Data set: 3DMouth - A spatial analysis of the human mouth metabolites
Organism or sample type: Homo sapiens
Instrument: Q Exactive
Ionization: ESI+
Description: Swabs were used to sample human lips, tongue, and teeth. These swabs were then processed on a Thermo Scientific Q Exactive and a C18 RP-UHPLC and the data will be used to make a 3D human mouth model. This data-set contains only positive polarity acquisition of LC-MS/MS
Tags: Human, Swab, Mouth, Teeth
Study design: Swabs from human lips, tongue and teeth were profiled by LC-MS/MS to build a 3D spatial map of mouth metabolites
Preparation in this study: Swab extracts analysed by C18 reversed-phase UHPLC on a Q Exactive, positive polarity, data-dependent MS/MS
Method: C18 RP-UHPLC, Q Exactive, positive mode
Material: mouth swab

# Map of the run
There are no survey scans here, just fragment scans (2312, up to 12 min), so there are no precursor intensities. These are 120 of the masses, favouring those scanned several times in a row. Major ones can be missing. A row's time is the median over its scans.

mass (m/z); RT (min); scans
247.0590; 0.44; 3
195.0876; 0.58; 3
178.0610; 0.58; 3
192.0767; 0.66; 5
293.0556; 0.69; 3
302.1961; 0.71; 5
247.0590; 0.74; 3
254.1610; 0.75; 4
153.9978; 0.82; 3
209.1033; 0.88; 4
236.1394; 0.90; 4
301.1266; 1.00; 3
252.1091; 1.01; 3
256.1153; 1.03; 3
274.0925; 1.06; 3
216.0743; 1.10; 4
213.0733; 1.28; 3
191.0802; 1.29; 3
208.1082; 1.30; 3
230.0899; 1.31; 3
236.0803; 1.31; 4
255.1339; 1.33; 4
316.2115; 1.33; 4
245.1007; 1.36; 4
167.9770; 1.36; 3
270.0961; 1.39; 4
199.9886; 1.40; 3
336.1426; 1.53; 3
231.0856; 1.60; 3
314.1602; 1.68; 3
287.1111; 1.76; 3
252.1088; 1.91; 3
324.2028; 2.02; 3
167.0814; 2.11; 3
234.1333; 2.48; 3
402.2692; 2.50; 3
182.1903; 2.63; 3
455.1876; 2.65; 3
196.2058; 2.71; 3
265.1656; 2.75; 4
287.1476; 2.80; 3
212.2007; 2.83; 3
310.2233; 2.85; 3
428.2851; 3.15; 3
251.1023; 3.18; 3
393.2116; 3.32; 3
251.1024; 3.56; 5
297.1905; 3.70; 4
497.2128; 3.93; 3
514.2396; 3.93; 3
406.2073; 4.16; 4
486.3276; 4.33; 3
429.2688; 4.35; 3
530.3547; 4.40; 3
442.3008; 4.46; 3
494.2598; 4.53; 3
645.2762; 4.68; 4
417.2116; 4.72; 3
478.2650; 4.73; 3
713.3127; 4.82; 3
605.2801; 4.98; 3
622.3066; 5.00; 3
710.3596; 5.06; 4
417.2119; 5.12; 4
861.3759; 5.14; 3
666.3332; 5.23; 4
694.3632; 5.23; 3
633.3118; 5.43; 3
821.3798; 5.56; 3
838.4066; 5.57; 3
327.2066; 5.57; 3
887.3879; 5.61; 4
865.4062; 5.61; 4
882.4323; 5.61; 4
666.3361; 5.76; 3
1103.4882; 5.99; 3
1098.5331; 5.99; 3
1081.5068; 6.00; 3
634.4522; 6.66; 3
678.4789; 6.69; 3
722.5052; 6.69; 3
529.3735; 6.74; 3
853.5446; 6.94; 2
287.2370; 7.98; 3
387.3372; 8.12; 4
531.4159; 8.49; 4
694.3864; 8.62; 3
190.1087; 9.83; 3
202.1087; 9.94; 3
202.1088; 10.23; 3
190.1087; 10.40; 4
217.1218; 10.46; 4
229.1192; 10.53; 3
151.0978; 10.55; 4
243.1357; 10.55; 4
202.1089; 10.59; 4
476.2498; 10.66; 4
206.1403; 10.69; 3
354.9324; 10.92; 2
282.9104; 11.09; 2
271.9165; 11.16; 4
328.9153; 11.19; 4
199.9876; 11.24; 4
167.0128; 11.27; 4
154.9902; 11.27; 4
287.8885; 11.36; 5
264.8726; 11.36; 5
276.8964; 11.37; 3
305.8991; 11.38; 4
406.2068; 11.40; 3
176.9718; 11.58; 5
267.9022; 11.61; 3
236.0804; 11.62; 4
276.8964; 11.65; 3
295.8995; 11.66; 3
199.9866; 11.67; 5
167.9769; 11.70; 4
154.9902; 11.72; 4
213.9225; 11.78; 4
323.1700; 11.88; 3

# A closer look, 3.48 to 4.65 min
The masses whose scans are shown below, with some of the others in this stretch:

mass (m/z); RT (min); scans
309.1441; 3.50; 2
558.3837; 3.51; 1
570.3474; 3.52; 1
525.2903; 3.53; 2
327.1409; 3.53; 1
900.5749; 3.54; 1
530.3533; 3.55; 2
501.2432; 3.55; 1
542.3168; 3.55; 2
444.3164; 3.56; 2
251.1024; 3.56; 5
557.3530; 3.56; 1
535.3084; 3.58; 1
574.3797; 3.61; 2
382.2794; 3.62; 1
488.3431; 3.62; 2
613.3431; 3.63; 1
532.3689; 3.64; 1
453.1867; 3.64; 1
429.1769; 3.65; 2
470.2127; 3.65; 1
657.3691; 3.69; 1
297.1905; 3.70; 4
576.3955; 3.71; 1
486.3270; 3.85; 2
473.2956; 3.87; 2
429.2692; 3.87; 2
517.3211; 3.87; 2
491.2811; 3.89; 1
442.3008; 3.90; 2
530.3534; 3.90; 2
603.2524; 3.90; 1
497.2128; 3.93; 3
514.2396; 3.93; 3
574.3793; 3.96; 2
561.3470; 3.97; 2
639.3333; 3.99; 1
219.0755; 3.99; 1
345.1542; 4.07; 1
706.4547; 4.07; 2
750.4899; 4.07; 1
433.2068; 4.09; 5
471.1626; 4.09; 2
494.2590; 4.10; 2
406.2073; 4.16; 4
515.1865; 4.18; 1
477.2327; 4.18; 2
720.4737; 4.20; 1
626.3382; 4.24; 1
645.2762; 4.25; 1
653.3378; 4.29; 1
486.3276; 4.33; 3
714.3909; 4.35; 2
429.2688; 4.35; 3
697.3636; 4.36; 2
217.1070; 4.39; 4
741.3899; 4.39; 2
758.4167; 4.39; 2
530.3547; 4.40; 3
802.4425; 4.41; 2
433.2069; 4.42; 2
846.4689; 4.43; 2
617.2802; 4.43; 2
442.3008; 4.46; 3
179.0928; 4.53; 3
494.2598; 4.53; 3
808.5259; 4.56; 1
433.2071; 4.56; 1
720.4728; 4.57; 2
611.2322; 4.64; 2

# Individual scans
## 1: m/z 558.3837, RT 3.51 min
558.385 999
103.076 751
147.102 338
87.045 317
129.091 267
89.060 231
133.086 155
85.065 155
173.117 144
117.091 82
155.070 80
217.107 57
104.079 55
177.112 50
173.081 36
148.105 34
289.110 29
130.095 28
Likely formula C26H52O11 ([M+NH4]+, ion C26H56NO11+). A better scan would help confirm this. Estimated probability 0.79.
Structure candidates, most likely first:
  6% COCCOCCOCCOCCOCCOCCOCCOCCOCCCCC(=O)OC(C)(C)C as [M+NH4]+ (in silico)
  5% CCCNCCOCCOCCOCCOCCOCCOCCOCCOCCOCCOCCOC as [M+H]+
  89% other
Peaks:
  558.385: C26H56NO11+ (precursor)
  217.107: C10H17O5+
  177.112: C8H17O4+
  173.117: C9H17O3+
  173.081: C8H13O4+
  147.102: C7H15O3+
  129.091: C7H13O2+
  117.091: C6H13O2+
  103.076: C5H11O2+
  89.060: C4H9O2+
  87.045: C4H7O2+
  85.065: C5H9O+

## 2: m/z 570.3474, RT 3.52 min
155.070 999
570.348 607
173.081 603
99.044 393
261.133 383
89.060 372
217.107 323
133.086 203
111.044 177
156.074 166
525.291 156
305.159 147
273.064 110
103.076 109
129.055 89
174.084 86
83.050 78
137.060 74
Precursor loses C2H7N to 525.291. Small ions: 89.060 C4H9O2+. Candidate ion formulas, none certain: C26H52NO12+, score 0.29. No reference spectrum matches.

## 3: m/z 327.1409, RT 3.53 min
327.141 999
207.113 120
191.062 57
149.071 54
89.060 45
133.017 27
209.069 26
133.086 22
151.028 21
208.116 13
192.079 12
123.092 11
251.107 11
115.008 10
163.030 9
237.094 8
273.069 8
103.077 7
Likely calcium adduct ion: CaC14H27N2O2S+. Estimated probability 0.51.

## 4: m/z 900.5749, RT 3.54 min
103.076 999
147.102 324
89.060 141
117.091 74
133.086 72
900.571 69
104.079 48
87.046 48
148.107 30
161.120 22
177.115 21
Likely formula C40H82O20 ([M+NH4]+, ion C40H86NO20+). Estimated probability 0.80.
Structure candidates for C40H82O20 [M+NH4]+, most likely first:
  17% COCCOCCOCCOCCOCCOCCOCCOCCOCCOCCOCCOCCOCCOCCOCCOCCOCCOCCOCCOC (in silico)
  83% other
Peaks:
  900.571: C40H86NO20+ (precursor)
  147.102: C7H15O3+
  117.091: C6H13O2+
  103.076: C5H11O2+
  89.060: C4H9O2+
  87.046: C4H7O2+

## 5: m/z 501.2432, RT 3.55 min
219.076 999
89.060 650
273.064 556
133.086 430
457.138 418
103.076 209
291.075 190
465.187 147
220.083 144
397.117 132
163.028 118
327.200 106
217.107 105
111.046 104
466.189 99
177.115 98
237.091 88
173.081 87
Small ions: 111.046 C6H7O2+, 89.060 C4H9O2+. No formula scored well. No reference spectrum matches.

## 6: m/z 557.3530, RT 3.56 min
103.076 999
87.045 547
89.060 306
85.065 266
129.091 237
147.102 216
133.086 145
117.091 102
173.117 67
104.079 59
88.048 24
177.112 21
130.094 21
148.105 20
[M+H]+ of C26H52O12; best candidate, uncertain: C=CCOCCOCCOCCOCCOCCOCCOCCOCCOCCOCCOCCOC. Estimated probability 0.61. Class: Organooxygen compounds.
Structure candidates for C26H52O12 [M+H]+, most likely first:
  61% C=CCOCCOCCOCCOCCOCCOCCOCCOCCOCCOCCOCCOC
  6% COCCOCCOCCOCCOCCOCCOCCOCCOCCOCCOC1CCCCO1
  3% C=COCCCOCCOCCOCCOCCOCCOCCOCCOCCOCCOCCOC
  30% other
Peaks:
  173.117: C9H17O3+
  147.102: C7H15O3+
  129.091: C7H13O2+
  117.091: C6H13O2+
  103.076: C5H11O2+
  89.060: C4H9O2+
  87.045: C4H7O2+
  85.065: C5H9O+

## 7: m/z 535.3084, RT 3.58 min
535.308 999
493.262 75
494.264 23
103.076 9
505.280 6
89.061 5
Ion formula probably C24H48NaO11+. Estimated probability 0.65.
Structure candidates for C24H48O11 [M+Na]+, most likely first:
  31% C=CCOCCOCCOCCOCCOCCOCCOCCOCCOCCOCCOC
  69% other
Peaks:
  535.308: C24H48NaO11+ (precursor)
  493.262: C21H42NaO11+ (C3H6 lost)
  103.076: C5H11O2+
  89.061: C4H9O2+

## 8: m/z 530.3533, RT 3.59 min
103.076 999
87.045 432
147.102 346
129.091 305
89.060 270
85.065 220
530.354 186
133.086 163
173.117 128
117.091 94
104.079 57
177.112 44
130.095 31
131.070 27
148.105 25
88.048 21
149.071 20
[M+NH4]+ of C24H48O11; best candidate, uncertain: C=CCOCCOCCOCCOCCOCCOCCOCCOCCOCCOCCOC. Estimated probability 0.52.
Structure candidates for C24H48O11 [M+NH4]+, most likely first:
  52% C=CCOCCOCCOCCOCCOCCOCCOCCOCCOCCOCCOC
  3% C=COCCCOCCOCCOCCOCCOCCOCCOCCOCCOCCOC
  45% other
Peaks:
  530.354: C24H52NO11+ (precursor)
  177.112: C8H17O4+
  173.117: C9H17O3+
  147.102: C7H15O3+
  129.091: C7H13O2+
  117.091: C6H13O2+
  103.076: C5H11O2+
  89.060: C4H9O2+
  87.045: C4H7O2+
  85.065: C5H9O+

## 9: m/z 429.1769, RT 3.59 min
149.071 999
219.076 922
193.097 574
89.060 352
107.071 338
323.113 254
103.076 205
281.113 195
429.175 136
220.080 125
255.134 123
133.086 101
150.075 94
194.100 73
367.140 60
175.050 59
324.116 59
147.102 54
Ion formula probably C21H25N4O6+. Estimated probability 0.56.
Structure candidates for C21H24N4O6 [M+H]+, most likely first:
  14% Cc1ccc(NC(=O)Nc2ccc(C)c(NC(=O)OCCOCCO)c2)cc1N=C=O (in silico)
  86% other
Peaks:
  429.175: C21H25N4O6+ (precursor)
  367.140: C19H19N4O4+ (C2H6O2 lost)
  323.113: C17H15N4O3+
  281.113: C13H17N2O5+
  255.134: C12H19N2O4+
  219.076: C11H11N2O3+
  193.097: C10H13N2O2+
  175.050: C9H7N2O2+
  149.071: C8H9N2O+
  147.102: C7H15O3+
  107.071: C4H11O3+
  103.076: C5H11O2+

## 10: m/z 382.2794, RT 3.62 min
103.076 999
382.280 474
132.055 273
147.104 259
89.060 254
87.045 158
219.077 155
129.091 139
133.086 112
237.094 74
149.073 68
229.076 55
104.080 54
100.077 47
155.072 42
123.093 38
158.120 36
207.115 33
Ion formula probably C18H40NO7+. Estimated probability 0.76.
Peaks:
  382.280: C18H40NO7+ (precursor)
  147.104: C7H15O3+
  129.091: C7H13O2+
  103.076: C5H11O2+
  100.077: C5H10NO+
  89.060: C4H9O2+
  87.045: C4H7O2+

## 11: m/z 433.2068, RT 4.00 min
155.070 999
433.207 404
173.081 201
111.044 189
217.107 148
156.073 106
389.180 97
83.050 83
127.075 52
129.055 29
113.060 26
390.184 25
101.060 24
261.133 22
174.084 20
Ion formula C20H33O10+; adduct and structure open. Estimated probability 0.94. Class: Carboxylic acids and derivatives. May be an in-source fragment.
Peaks:
  433.207: C20H33O10+ (precursor)
  389.180: C18H29O9+ (C2H4O lost)
  217.107: C10H17O5+
  173.081: C8H13O4+
  127.075: C7H11O2+
  111.044: C6H7O2+
  83.050: C5H7O+

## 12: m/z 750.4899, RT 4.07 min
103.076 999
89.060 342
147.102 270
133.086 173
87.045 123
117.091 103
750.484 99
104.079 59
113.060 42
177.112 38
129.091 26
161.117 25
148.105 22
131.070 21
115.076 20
Likely formula C34H68O16 ([M+NH4]+, ion C34H72NO16+). Estimated probability 0.96.
Structure candidates for C34H68O16 [M+NH4]+, most likely first:
  44% C=CCOCCOCCOCCOCCOCCOCCOCCOCCOCCOCCOCCOCCOCCOCCOCCOC
  3% C=C(C)OCCOCCOCCOCCOCCOCCOCCOCCOCCOCCOCCOCCOCCOCCOCCOC (in silico)
  3% C=COCCCOCCOCCOCCOCCOCCOCCOCCOCCOCCOCCOCCOCCOCCOCCOC
  3% COCCOCCOCCOCCOCCOCCOCCOCCOCCOCCOCCOCCOCCOCCOC1CCCCO1 (in silico)
  47% other
Peaks:
  750.484: C34H72NO16+ (precursor)
  147.102: C7H15O3+
  117.091: C6H13O2+
  113.060: C6H9O2+
  103.076: C5H11O2+
  89.060: C4H9O2+
  87.045: C4H7O2+

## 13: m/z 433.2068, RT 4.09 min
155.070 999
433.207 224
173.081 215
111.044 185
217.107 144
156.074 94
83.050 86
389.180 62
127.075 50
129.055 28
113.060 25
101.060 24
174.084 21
Ion formula C20H33O10+; adduct and structure open. Estimated probability 0.94. Class: Carboxylic acids and derivatives. May be an in-source fragment.
Peaks:
  433.207: C20H33O10+ (precursor)
  389.180: C18H29O9+ (C2H4O lost)
  217.107: C10H17O5+
  173.081: C8H13O4+
  127.075: C7H11O2+
  111.044: C6H7O2+
  83.050: C5H7O+

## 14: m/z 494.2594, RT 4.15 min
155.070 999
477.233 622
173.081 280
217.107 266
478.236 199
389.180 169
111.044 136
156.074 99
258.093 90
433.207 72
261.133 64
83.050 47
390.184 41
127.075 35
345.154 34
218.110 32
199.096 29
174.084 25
Likely formula C22H36O11 ([M+NH4]+, ion C22H40NO11+). Estimated probability 0.99. Class: Carboxylic acids and derivatives.
Peaks:
  477.233: C22H37O11+ (NH3 lost)
  433.207: C20H33O10+ (C2H7NO lost)
  389.180: C18H29O9+
  261.133: C12H21O6+
  258.093: C18H12NO+
  217.107: C10H17O5+
  173.081: C8H13O4+
  111.044: C6H7O2+
  83.050: C5H7O+

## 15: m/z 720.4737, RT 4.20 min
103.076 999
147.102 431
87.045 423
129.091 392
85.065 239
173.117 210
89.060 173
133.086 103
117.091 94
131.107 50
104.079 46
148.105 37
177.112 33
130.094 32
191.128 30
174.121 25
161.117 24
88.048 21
Likely formula C33H66O15 ([M+NH4]+, ion C33H70NO15+). Estimated probability 0.91.
Peaks:
  173.117: C9H17O3+
  147.102: C7H15O3+
  131.107: C7H15O2+
  129.091: C7H13O2+
  117.091: C6H13O2+
  103.076: C5H11O2+
  89.060: C4H9O2+
  87.045: C4H7O2+
  85.065: C5H9O+

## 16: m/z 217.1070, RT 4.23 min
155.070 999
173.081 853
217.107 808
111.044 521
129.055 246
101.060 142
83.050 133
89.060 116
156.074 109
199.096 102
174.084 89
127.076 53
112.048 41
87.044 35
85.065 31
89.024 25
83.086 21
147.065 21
Ion formula C10H17O5+; adduct and structure open. Estimated probability 0.99.
Peaks:
  217.107: C10H17O5+ (precursor)
  199.096: C10H15O4+ (H2O lost)
  173.081: C8H13O4+ (C2H4O lost)
  129.055: C6H9O3+ (C4H8O2 lost)
  127.076: C7H11O2+ (C3H6O3 lost)
  111.044: C6H7O2+
  101.060: C5H9O2+
  89.060: C4H9O2+
  83.050: C5H7O+

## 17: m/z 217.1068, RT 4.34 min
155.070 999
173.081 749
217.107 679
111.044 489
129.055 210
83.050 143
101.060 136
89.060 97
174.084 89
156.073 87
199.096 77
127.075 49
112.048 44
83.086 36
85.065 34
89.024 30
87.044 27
Ion formula C10H17O5+; adduct and structure open. Estimated probability 0.99.
Peaks:
  217.107: C10H17O5+ (precursor)
  199.096: C10H15O4+ (H2O lost)
  173.081: C8H13O4+ (C2H4O lost)
  129.055: C6H9O3+ (C4H8O2 lost)
  127.075: C7H11O2+ (C3H6O3 lost)
  111.044: C6H7O2+
  101.060: C5H9O2+
  89.060: C4H9O2+
  83.050: C5H7O+

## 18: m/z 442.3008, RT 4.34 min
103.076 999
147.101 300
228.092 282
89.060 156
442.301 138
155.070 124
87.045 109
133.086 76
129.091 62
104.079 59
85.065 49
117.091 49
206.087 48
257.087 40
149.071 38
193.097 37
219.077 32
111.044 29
Likely formula C20H40O9 ([M+NH4]+, ion C20H44NO9+). Estimated probability 0.92. Class: Organooxygen compounds.
Structure candidates for C20H40O9 [M+NH4]+, most likely first:
  44% C=CCOCCOCCOCCOCCOCCOCCOCCOCCOC
  4% COCCOCCOCCOCCOCCOCCOCCC(=O)OC(C)(C)C
  3% C=C(C)OCCOCCOCCOCCOCCOCCOCCOCCOC (in silico)
  49% other
Peaks:
  442.301: C20H44NO9+ (precursor)
  257.087: C8H17O9+
  147.101: C7H15O3+
  129.091: C7H13O2+
  117.091: C6H13O2+
  103.076: C5H11O2+
  89.060: C4H9O2+
  87.045: C4H7O2+
  85.065: C5H9O+

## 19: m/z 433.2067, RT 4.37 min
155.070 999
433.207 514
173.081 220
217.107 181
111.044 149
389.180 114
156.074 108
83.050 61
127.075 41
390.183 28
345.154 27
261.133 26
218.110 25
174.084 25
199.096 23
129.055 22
Ion formula C20H33O10+; adduct and structure open. Estimated probability 0.94. Class: Carboxylic acids and derivatives. May be an in-source fragment.
Peaks:
  433.207: C20H33O10+ (precursor)
  389.180: C18H29O9+ (C2H4O lost)
  217.107: C10H17O5+
  173.081: C8H13O4+
  127.075: C7H11O2+
  111.044: C6H7O2+
  83.050: C5H7O+

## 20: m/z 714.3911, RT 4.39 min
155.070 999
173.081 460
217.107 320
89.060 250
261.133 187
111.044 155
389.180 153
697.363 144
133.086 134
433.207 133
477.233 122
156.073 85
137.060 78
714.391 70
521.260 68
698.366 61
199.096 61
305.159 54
Likely formula C32H56O16 ([M+NH4]+, ion C32H60NO16+). Estimated probability 0.90.
Peaks:
  714.391: C32H60NO16+ (precursor)
  697.363: C32H57O16+ (NH3 lost)
  521.260: C24H41O12+
  477.233: C22H37O11+
  433.207: C20H33O10+
  389.180: C18H29O9+
  305.159: C14H25O7+
  261.133: C12H21O6+
  217.107: C10H17O5+
  199.096: C10H15O4+
  173.081: C8H13O4+
  137.060: C8H9O2+
  111.044: C6H7O2+
  89.060: C4H9O2+

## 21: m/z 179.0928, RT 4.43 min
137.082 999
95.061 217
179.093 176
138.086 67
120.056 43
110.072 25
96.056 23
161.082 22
Likely formula C8H10N4O ([M+H]+, ion C8H11N4O+). Estimated probability 0.91.
Peaks:
  179.093: C8H11N4O+ (precursor)
  137.082: C6H9N4+ (C2H2O lost)
  120.056: C6H6N3+ (C2H5NO lost)
  95.061: C5H7N2+ (C3H4N2O lost)

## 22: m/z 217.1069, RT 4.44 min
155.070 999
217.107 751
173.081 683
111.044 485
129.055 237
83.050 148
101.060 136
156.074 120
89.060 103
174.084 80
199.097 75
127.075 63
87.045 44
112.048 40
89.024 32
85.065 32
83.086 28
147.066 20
Ion formula C10H17O5+; adduct and structure open. Estimated probability 0.99.
Peaks:
  217.107: C10H17O5+ (precursor)
  199.097: C10H15O4+ (H2O lost)
  173.081: C8H13O4+ (C2H4O lost)
  129.055: C6H9O3+ (C4H8O2 lost)
  127.075: C7H11O2+ (C3H6O3 lost)
  111.044: C6H7O2+
  101.060: C5H9O2+
  89.060: C4H9O2+
  87.045: C4H7O2+
  83.050: C5H7O+

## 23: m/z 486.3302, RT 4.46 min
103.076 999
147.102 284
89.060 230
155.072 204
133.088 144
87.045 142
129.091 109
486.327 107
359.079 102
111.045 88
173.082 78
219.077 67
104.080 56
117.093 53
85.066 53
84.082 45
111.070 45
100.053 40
Likely formula C22H44O10 ([M+NH4]+, ion C22H48NO10+). Estimated probability 0.93.
Peaks:
  486.327: C22H48NO10+ (precursor)
  173.082: C8H13O4+
  147.102: C7H15O3+
  129.091: C7H13O2+
  117.093: C6H13O2+
  111.045: C6H7O2+
  103.076: C5H11O2+
  89.060: C4H9O2+
  87.045: C4H7O2+
  85.066: C5H9O+

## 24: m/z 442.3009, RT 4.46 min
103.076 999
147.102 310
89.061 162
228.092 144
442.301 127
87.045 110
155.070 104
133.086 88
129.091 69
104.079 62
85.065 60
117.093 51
Likely formula C20H40O9 ([M+NH4]+, ion C20H44NO9+). Estimated probability 0.93.
Structure candidates for C20H40O9 [M+NH4]+, most likely first:
  44% C=CCOCCOCCOCCOCCOCCOCCOCCOCCOC
  4% COCCOCCOCCOCCOCCOCCOCCC(=O)OC(C)(C)C
  3% C=C(C)OCCOCCOCCOCCOCCOCCOCCOCCOC (in silico)
  49% other
Peaks:
  442.301: C20H44NO9+ (precursor)
  147.102: C7H15O3+
  129.091: C7H13O2+
  117.093: C6H13O2+
  103.076: C5H11O2+
  89.061: C4H9O2+
  87.045: C4H7O2+
  85.065: C5H9O+

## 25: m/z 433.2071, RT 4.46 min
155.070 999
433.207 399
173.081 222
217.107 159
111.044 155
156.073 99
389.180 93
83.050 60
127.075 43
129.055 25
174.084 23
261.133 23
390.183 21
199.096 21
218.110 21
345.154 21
Ion formula C20H33O10+; adduct and structure open. Estimated probability 0.94. Class: Carboxylic acids and derivatives. May be an in-source fragment.
Peaks:
  433.207: C20H33O10+ (precursor)
  389.180: C18H29O9+ (C2H4O lost)
  217.107: C10H17O5+
  173.081: C8H13O4+
  127.075: C7H11O2+
  111.044: C6H7O2+
  83.050: C5H7O+

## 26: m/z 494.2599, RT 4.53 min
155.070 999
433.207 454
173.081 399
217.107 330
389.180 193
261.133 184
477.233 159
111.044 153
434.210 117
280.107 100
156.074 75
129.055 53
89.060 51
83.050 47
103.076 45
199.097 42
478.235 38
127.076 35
Likely formula C22H36O11 ([M+NH4]+, ion C22H40NO11+). Estimated probability 0.97. Class: Carboxylic acids and derivatives.
Peaks:
  477.233: C22H37O11+ (NH3 lost)
  433.207: C20H33O10+ (C2H7NO lost)
  389.180: C18H29O9+
  261.133: C12H21O6+
  217.107: C10H17O5+
  199.097: C10H15O4+
  173.081: C8H13O4+
  129.055: C6H9O3+
  111.044: C6H7O2+
  103.076: C5H11O2+
  89.060: C4H9O2+
  83.050: C5H7O+

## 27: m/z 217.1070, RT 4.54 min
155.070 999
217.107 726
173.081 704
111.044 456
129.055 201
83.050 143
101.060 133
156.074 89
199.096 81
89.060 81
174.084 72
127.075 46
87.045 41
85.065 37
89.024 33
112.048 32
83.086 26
Ion formula C10H17O5+; adduct and structure open. May be an in-source fragment. Estimated probability 0.99.
Peaks:
  217.107: C10H17O5+ (precursor)
  199.096: C10H15O4+ (H2O lost)
  173.081: C8H13O4+ (C2H4O lost)
  129.055: C6H9O3+ (C4H8O2 lost)
  127.075: C7H11O2+ (C3H6O3 lost)
  111.044: C6H7O2+
  101.060: C5H9O2+
  89.060: C4H9O2+
  87.045: C4H7O2+
  83.050: C5H7O+

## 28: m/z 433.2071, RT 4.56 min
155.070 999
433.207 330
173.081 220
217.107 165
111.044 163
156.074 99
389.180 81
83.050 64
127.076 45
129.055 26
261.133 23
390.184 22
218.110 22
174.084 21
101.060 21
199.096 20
Ion formula C20H33O10+; adduct and structure open. Estimated probability 0.94. Class: Carboxylic acids and derivatives. May be an in-source fragment.
Peaks:
  433.207: C20H33O10+ (precursor)
  389.180: C18H29O9+ (C2H4O lost)
  217.107: C10H17O5+
  173.081: C8H13O4+
  127.076: C7H11O2+
  111.044: C6H7O2+
  83.050: C5H7O+

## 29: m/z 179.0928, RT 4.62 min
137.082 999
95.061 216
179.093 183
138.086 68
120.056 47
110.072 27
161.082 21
Likely formula C8H10N4O ([M+H]+, ion C8H11N4O+). Estimated probability 0.91.
Peaks:
  179.093: C8H11N4O+ (precursor)
  137.082: C6H9N4+ (C2H2O lost)
  120.056: C6H6N3+ (C2H5NO lost)
  95.061: C5H7N2+ (C3H4N2O lost)

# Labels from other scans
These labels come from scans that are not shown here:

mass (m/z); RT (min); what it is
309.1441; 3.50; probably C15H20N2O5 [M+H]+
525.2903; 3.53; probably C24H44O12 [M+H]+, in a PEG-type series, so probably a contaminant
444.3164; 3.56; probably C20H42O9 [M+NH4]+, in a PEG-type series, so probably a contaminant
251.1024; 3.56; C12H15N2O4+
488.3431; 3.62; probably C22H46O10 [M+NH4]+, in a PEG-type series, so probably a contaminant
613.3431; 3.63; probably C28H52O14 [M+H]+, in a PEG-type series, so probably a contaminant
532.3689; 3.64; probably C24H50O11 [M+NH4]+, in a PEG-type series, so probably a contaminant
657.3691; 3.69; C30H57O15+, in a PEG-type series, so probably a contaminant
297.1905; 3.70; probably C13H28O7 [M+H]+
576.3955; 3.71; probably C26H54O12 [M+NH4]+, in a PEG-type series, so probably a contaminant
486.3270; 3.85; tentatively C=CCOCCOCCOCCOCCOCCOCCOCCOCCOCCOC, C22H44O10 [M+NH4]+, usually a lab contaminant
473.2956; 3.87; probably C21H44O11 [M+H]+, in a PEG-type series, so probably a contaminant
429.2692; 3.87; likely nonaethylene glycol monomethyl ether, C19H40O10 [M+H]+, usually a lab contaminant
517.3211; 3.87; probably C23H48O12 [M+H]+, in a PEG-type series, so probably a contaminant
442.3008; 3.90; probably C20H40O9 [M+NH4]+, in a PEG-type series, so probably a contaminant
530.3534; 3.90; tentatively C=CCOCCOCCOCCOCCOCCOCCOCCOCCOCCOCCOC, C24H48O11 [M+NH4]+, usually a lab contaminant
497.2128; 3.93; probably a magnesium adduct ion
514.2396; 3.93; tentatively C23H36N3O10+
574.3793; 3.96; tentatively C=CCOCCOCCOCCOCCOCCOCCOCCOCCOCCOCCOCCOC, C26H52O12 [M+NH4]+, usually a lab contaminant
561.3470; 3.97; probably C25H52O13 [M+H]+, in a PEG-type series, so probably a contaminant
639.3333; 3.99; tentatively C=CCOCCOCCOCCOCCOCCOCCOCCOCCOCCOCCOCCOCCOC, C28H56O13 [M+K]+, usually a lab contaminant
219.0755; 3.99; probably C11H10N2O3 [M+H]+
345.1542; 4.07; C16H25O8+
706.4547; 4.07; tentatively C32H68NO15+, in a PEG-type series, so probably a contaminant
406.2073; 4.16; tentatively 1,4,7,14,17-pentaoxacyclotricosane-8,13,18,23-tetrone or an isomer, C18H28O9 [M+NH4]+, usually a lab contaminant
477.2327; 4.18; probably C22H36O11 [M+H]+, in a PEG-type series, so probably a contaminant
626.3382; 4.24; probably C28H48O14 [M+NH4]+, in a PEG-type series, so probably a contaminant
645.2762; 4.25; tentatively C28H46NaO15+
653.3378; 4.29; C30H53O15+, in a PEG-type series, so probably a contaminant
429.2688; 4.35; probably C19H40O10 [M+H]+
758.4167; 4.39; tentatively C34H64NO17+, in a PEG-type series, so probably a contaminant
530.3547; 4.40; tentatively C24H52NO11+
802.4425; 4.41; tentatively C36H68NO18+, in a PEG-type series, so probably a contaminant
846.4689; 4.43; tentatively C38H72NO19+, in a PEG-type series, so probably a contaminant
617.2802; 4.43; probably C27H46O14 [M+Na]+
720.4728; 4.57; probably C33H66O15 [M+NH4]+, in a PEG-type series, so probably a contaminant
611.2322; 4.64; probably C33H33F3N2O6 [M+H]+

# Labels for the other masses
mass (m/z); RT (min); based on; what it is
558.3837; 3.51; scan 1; probably C26H52O11 [M+NH4]+, in a PEG-type series, so probably a contaminant
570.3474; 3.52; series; likely an ethoxylated polymer, in a series 44.026 Da apart in neutral mass
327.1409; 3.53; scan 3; probably a calcium adduct ion
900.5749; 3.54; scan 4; probably C40H82O20 [M+NH4]+
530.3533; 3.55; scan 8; tentatively C=CCOCCOCCOCCOCCOCCOCCOCCOCCOCCOCCOC, C24H48O11 [M+NH4]+, usually a lab contaminant
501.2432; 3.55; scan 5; unknown
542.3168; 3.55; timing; probably [M+NH4]+ of the molecule that gives 525.2903 (C24H44O12), in a PEG-type series, so probably a contaminant
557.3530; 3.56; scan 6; tentatively C=CCOCCOCCOCCOCCOCCOCCOCCOCCOCCOCCOCCOC, C26H52O12 [M+H]+, usually a lab contaminant
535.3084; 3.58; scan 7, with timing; probably [M+Na]+ of the molecule that gives 530.3533 (tentatively C=CCOCCOCCOCCOCCOCCOCCOCCOCCOCCOCCOC), usually a lab contaminant
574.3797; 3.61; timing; probably [M+NH4]+ of the molecule that gives 557.3530 (tentatively C=CCOCCOCCOCCOCCOCCOCCOCCOCCOCCOCCOCCOC), usually a lab contaminant
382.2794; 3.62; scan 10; tentatively C18H40NO7+, in a PEG-type series, so probably a contaminant
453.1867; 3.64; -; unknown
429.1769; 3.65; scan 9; tentatively C21H25N4O6+
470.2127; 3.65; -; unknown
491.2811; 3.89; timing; probably [M+Na]+ of the molecule that gives 486.3270 (tentatively C=CCOCCOCCOCCOCCOCCOCCOCCOCCOCCOC), usually a lab contaminant
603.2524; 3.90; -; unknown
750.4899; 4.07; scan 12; probably C34H68O16 [M+NH4]+, in a PEG-type series, so probably a contaminant
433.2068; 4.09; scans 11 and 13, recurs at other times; C20H33O10+ (perhaps background, or a peak's tail)
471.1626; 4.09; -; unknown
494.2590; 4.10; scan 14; probably C22H36O11 [M+NH4]+, in a PEG-type series, so probably a contaminant
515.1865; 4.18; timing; probably [M+K]+ of the molecule that gives 494.2590 (C22H36O11), in a PEG-type series, so probably a contaminant
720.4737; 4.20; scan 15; probably C33H66O15 [M+NH4]+, in a PEG-type series, so probably a contaminant
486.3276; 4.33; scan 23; probably C22H44O10 [M+NH4]+
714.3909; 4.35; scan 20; probably C32H56O16 [M+NH4]+, in a PEG-type series, so probably a contaminant
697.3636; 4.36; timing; probably [M+H]+ of the molecule that gives 714.3909 (C32H56O16), in a PEG-type series, so probably a contaminant
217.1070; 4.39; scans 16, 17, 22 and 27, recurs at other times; C10H17O5+ (perhaps background, or a peak's tail)
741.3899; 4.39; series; likely an ethoxylated polymer, in a series 44.026 Da apart in neutral mass
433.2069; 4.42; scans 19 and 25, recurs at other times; C20H33O10+ (perhaps background, or a peak's tail)
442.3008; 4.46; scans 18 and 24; probably C20H40O9 [M+NH4]+
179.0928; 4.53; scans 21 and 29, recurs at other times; probably C8H10N4O [M+H]+ (perhaps background, or a peak's tail)
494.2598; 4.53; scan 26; probably C22H36O11 [M+NH4]+, in a PEG-type series, so probably a contaminant
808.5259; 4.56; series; likely an ethoxylated polymer, in a series 44.026 Da apart in neutral mass
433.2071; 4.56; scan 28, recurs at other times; C20H33O10+ (perhaps background, or a peak's tail)

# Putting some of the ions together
- At 3.53 min, 2 masses probably come from one molecule, C24H44O12, in a PEG-type series, so probably a contaminant: 525.2903 [M+H]+ and 542.3168 [M+NH4]+.
- At 3.55 min, 2 masses probably come from one molecule, tentatively C=CCOCCOCCOCCOCCOCCOCCOCCOCCOCCOCCOC (C24H48O11), usually a lab contaminant: 530.3533 [M+NH4]+ and 535.3084 [M+Na]+.
- At 3.56 min, 2 masses probably come from one molecule, tentatively C=CCOCCOCCOCCOCCOCCOCCOCCOCCOCCOCCOCCOC (C26H52O12), usually a lab contaminant: 557.3530 [M+H]+ and 574.3797 [M+NH4]+.
- At 3.85 min, 2 masses probably come from one molecule, tentatively C=CCOCCOCCOCCOCCOCCOCCOCCOCCOCCOC (C22H44O10), usually a lab contaminant: 486.3270 [M+NH4]+ and 491.2811 [M+Na]+.
- At 4.10 min, 2 masses probably come from one molecule, C22H36O11, in a PEG-type series, so probably a contaminant: 494.2590 [M+NH4]+ and 515.1865 [M+K]+.
- At 4.35 min, 2 masses probably come from one molecule, C32H56O16, in a PEG-type series, so probably a contaminant: 714.3909 [M+NH4]+ and 697.3636 [M+H]+.